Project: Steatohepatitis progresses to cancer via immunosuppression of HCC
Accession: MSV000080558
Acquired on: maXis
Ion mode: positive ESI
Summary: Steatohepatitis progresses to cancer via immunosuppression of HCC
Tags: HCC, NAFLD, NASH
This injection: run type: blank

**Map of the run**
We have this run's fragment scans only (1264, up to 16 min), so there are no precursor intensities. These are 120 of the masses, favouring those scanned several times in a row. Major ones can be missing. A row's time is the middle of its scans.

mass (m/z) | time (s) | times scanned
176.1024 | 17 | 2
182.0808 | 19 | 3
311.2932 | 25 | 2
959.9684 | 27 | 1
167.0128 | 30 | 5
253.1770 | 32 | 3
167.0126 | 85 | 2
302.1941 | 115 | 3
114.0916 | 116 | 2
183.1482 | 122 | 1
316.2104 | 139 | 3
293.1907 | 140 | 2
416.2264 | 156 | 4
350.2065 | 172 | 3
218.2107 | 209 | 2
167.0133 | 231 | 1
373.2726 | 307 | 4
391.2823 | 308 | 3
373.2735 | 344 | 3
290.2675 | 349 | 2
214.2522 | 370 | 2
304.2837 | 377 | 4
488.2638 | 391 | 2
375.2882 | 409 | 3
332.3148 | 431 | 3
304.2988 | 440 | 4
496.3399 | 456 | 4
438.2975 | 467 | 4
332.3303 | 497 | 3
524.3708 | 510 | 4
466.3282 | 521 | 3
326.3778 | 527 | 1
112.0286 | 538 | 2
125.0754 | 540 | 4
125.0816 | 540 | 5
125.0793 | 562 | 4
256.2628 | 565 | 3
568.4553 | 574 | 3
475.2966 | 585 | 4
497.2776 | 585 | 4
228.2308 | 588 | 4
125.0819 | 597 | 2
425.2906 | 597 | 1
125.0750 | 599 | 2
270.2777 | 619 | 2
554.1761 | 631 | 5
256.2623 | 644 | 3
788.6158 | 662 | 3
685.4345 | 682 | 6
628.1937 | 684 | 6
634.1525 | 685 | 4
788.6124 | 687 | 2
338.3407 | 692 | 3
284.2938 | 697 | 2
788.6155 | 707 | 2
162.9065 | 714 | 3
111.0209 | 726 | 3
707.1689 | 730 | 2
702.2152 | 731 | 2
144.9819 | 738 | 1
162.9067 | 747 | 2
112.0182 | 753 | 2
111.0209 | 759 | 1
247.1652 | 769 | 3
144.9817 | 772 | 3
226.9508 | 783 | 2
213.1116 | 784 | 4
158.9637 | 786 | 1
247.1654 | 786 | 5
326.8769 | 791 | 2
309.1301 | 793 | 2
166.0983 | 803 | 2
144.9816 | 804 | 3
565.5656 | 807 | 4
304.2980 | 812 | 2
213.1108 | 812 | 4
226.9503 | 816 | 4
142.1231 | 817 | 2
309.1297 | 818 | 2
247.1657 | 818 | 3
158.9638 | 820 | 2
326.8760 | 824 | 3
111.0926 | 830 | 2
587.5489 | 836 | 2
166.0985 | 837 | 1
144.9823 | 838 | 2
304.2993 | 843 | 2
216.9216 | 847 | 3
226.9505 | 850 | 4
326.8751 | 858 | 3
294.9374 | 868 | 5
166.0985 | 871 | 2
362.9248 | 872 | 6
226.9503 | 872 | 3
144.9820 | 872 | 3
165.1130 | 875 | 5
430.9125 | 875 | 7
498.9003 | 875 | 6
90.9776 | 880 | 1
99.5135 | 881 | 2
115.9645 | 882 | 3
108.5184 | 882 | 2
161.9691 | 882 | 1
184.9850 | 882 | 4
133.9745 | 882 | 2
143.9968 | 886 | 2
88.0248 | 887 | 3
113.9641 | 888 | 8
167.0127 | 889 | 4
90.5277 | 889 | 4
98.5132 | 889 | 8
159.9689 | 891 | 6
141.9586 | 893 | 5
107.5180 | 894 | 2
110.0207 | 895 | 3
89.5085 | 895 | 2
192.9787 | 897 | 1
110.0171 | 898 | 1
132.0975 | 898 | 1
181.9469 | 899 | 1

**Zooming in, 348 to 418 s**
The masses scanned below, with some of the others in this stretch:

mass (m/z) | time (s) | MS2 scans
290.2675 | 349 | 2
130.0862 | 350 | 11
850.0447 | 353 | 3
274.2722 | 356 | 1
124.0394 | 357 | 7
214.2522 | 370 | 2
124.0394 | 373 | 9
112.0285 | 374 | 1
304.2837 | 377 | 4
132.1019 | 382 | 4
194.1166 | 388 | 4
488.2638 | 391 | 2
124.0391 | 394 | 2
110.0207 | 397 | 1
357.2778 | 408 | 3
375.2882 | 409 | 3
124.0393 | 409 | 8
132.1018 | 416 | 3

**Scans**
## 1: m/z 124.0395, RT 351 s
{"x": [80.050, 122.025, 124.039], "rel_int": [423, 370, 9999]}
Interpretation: Likely formula C6H5NO2 ([M+H]+, ion C6H6NO2+). (p = 0.97).
Structure candidates for C6H5NO2 [M+H]+, most likely first:
0.11 nicotinic acid, O=C(O)c1cccnc1
0.04 Isonicotinic acid, O=C(O)c1ccncc1
0.85 none of these
Peaks:
m/z 80.050 C5H6N+ loss of CO2
m/z 124.039 C6H6NO2+ (precursor)

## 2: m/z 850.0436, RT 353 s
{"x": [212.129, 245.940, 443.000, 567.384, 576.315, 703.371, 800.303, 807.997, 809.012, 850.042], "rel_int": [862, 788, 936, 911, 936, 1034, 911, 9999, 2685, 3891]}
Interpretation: Mass differences fit C3H6 to 807.997. Formula: undetermined. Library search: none.

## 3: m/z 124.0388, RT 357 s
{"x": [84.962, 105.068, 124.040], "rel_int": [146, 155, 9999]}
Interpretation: Composition C6H6NO2+; not identified further. A better scan would help confirm this.

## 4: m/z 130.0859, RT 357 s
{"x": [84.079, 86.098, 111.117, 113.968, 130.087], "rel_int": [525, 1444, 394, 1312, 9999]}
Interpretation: Likely formula C6H11NO2 ([M+H]+, ion C6H12NO2+).

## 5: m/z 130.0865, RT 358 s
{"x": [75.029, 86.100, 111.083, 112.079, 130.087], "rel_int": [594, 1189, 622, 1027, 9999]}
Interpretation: Composition C6H12NO2+; not identified further.

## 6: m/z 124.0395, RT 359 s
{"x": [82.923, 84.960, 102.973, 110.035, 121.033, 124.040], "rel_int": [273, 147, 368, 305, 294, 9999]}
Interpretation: Ion formula probably C6H6NO2+. A better scan would help confirm this.

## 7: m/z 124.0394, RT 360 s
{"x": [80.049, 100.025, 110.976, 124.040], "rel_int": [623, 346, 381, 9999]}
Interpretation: Likely formula C6H5NO2 ([M+H]+, ion C6H6NO2+).

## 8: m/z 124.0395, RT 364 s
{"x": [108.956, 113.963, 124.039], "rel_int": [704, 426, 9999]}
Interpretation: Composition C6H6NO2+; not identified further. A better scan would help confirm this.

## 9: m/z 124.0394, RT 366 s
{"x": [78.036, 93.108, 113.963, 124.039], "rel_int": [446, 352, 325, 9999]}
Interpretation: Composition C6H6NO2+; not identified further. A better scan would help confirm this.

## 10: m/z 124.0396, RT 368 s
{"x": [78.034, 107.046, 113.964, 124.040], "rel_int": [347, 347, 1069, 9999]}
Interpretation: Composition C6H6NO2+; not identified further. A better scan would help confirm this.

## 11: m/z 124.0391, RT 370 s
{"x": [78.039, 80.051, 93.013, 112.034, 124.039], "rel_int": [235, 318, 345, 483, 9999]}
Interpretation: Composition C6H6NO2+; not identified further. A better scan would help confirm this.

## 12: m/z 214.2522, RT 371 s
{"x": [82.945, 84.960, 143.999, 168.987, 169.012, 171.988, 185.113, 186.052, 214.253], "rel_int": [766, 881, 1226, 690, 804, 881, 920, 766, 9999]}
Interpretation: Ion formula probably C14H32N+. A better scan would help confirm this.

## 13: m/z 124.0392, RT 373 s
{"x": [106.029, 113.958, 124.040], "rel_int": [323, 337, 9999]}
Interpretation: Ion formula probably C6H6NO2+.

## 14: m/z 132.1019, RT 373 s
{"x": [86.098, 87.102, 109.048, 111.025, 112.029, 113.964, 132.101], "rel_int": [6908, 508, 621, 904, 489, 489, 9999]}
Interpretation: Likely formula C6H13NO2 ([M+H]+, ion C6H14NO2+). (p = 0.92). Likely class: Carboxylic acids and derivatives. A better scan would help confirm this.
Structure candidates for C6H13NO2 [M+H]+, most likely first:
0.19 Leucine, CC(C)CC(N)C(=O)O
0.04 Isoleucine, CCC(C)C(N)C(=O)O
0.77 none of these
Peaks:
m/z 86.098 C5H12N+ loss of CH2O2
m/z 132.101 C6H14NO2+ (precursor)

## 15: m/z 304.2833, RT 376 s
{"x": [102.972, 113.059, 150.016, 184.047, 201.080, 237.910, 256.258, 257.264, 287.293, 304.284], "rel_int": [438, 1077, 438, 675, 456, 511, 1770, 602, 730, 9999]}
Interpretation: Ion formula probably C17H38NO3+. A better scan would help confirm this.

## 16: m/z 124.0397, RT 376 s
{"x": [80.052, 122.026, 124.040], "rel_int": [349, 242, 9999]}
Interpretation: Ion formula probably C6H6NO2+. A better scan would help confirm this.

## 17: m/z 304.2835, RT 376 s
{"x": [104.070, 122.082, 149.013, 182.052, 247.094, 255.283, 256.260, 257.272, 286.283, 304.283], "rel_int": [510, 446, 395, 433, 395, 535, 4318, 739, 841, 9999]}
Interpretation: Ion formula probably C17H38NO3+. A better scan would help confirm this.

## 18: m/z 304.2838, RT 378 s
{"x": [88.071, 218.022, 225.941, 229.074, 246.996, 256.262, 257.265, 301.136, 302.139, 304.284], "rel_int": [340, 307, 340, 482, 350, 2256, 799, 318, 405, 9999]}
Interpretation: Ion formula probably C17H38NO3+. A better scan would help confirm this.

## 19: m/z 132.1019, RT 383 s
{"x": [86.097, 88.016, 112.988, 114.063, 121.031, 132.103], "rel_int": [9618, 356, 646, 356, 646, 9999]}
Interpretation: Likely formula C6H13NO2 ([M+H]+, ion C6H14NO2+). (p = 0.93). Likely class: Carboxylic acids and derivatives.
Structure candidates for C6H13NO2 [M+H]+, most likely first:
0.26 Isoleucine, CCC(C)C(N)C(=O)O
0.05 Leucine, CC(C)CC(N)C(=O)O
0.69 none of these
Peaks:
m/z 86.097 C5H12N+ loss of CH2O2
m/z 132.103 C6H14NO2+ (precursor)

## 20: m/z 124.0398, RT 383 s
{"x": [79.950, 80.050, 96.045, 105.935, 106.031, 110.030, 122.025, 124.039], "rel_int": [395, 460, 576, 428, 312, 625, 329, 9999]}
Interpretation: Composition C6H6NO2+; not identified further.

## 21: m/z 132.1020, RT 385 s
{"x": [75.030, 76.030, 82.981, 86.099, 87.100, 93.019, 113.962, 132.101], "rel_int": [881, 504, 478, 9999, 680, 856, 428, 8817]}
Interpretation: Composition C6H14NO2+; not identified further. A better scan would help confirm this.

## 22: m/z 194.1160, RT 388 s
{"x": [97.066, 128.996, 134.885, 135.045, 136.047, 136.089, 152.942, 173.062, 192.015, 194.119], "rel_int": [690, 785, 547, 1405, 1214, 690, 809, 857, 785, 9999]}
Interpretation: Composition C11H16NO2+; not identified further. A better scan would help confirm this.

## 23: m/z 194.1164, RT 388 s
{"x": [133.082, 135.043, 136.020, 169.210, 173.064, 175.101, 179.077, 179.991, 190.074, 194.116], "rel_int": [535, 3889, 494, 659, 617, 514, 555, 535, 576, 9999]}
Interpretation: Ion formula probably C11H16NO2+. A better scan would help confirm this.

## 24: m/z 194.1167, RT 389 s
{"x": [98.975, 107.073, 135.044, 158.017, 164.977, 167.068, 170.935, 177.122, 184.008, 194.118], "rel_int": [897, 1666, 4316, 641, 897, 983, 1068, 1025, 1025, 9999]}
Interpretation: Ion formula probably C11H16NO2+. A better scan would help confirm this.

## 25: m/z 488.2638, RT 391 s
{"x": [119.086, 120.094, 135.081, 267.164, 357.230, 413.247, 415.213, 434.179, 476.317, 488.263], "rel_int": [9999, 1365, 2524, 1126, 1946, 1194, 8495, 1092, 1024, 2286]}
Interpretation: By mass alone: 119.086 C9H11+. Formula candidates: C27H38NO7+ 0.19. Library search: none.

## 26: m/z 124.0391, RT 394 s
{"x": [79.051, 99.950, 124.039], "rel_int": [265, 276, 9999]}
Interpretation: Ion formula probably C6H6NO2+. A better scan would help confirm this.

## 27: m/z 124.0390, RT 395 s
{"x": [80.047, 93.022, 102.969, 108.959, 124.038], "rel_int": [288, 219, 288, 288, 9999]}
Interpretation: Ion formula probably C6H6NO2+. A better scan would help confirm this.

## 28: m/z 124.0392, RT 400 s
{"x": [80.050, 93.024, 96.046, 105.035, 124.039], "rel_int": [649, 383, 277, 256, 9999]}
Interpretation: Likely formula C6H5NO2 ([M+H]+, ion C6H6NO2+). (p = 0.89). Likely class: Pyridines and derivatives.
Structure candidates for C6H5NO2 [M+H]+, most likely first:
0.32 nicotinic acid, O=C(O)c1cccnc1
0.13 Isonicotinic acid, O=C(O)c1ccncc1
0.55 none of these
Peaks:
m/z 80.050 C5H6N+ loss of CO2
m/z 96.046 C5H6NO+ loss of CO
m/z 124.039 C6H6NO2+ (precursor)

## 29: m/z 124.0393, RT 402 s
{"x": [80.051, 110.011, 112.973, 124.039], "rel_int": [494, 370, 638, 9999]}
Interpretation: Ion formula probably C6H6NO2+. A better scan would help confirm this.

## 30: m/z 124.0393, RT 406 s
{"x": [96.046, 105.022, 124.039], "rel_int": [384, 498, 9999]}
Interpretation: Likely formula C6H5NO2 ([M+H]+, ion C6H6NO2+). A better scan would help confirm this. (p = 0.78).
Structure candidates for C6H5NO2 [M+H]+, most likely first:
0.22 nicotinic acid, O=C(O)c1cccnc1
0.06 Isonicotinic acid, O=C(O)c1ccncc1
0.72 none of these

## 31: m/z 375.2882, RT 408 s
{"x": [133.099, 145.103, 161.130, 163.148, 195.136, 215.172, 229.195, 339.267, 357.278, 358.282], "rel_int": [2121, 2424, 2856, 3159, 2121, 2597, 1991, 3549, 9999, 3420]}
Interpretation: Composition C24H39O3+; not identified further. Much of the strong signal is not assigned to this ion.

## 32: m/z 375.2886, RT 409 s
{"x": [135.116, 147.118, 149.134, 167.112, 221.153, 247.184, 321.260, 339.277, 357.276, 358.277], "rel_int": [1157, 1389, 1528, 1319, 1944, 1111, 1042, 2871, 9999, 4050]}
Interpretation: Composition C24H39O3+; not identified further. (p = 0.99). Likely class: Steroids and steroid derivatives.
Peaks:
m/z 135.116 C10H15+
m/z 147.118 C11H15+
m/z 221.153 C14H21O2+
m/z 321.260 C24H33+ loss of 3 H2O
m/z 357.276 C24H37O2+ loss of H2O

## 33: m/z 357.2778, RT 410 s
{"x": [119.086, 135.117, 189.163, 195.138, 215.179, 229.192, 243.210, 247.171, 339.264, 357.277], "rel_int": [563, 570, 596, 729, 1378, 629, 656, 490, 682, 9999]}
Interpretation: Ion formula probably C24H37O2+. (p = 0.89).
Peaks:
m/z 119.086 C9H11+
m/z 135.117 C10H15+
m/z 189.163 C14H21+
m/z 195.138 C12H19O2+
m/z 215.179 C16H23+
m/z 229.192 C17H25+
m/z 243.210 C18H27+
m/z 247.171 C16H23O2+
m/z 357.277 C24H37O2+ (precursor)

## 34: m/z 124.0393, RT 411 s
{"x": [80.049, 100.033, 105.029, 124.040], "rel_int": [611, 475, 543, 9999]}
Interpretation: Likely formula C6H5NO2 ([M+H]+, ion C6H6NO2+).

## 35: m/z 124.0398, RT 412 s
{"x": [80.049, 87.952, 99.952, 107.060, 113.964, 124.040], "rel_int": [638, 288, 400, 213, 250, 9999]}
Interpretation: Ion formula probably C6H6NO2+.

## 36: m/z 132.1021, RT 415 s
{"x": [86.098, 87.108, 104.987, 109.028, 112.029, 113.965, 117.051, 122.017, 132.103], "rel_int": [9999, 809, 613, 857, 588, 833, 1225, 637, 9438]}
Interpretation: Tentatively Leucine, CC(C)CC(N)C(=O)O or a related isomer (C6H13NO2, [M+H]+). (p = 0.60). Likely class: Carboxylic acids and derivatives. A better scan would help confirm this.
Peaks:
m/z 86.098 C5H12N+ loss of CH2O2
m/z 132.103 C6H14NO2+ (precursor)

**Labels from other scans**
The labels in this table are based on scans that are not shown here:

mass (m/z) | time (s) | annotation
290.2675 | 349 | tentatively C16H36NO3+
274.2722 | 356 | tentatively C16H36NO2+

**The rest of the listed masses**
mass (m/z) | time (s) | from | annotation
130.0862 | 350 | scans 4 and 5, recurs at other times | probably C6H11NO2 [M+H]+ (perhaps background, or a peak's tail)
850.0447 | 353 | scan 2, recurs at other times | unknown (perhaps background, or a peak's tail)
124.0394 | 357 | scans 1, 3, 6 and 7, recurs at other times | probably C6H5NO2 [M+H]+ (perhaps background, or a peak's tail)
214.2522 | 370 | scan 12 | tentatively C14H32N+
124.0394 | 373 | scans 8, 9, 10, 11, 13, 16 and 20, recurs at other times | probably C6H6NO2+ (perhaps background, or a peak's tail)
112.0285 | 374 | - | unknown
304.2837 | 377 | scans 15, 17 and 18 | tentatively C17H38NO3+
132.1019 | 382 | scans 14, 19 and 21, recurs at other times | probably C6H13NO2 [M+H]+ (perhaps background, or a peak's tail)
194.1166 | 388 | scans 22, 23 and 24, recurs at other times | probably C11H16NO2+ (perhaps background, or a peak's tail)
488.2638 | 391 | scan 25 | unknown
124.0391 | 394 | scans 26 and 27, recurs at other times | tentatively C6H6NO2+ (perhaps background, or a peak's tail)
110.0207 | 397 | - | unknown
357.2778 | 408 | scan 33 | tentatively C24H37O2+
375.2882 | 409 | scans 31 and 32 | probably C24H39O3+ (the spectrum may be mixed)
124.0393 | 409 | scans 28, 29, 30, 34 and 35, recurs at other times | probably C6H5NO2 [M+H]+ (perhaps background, or a peak's tail)
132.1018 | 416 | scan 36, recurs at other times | tentatively Leucine or an isomer, C6H13NO2 [M+H]+ (perhaps background, or a peak's tail)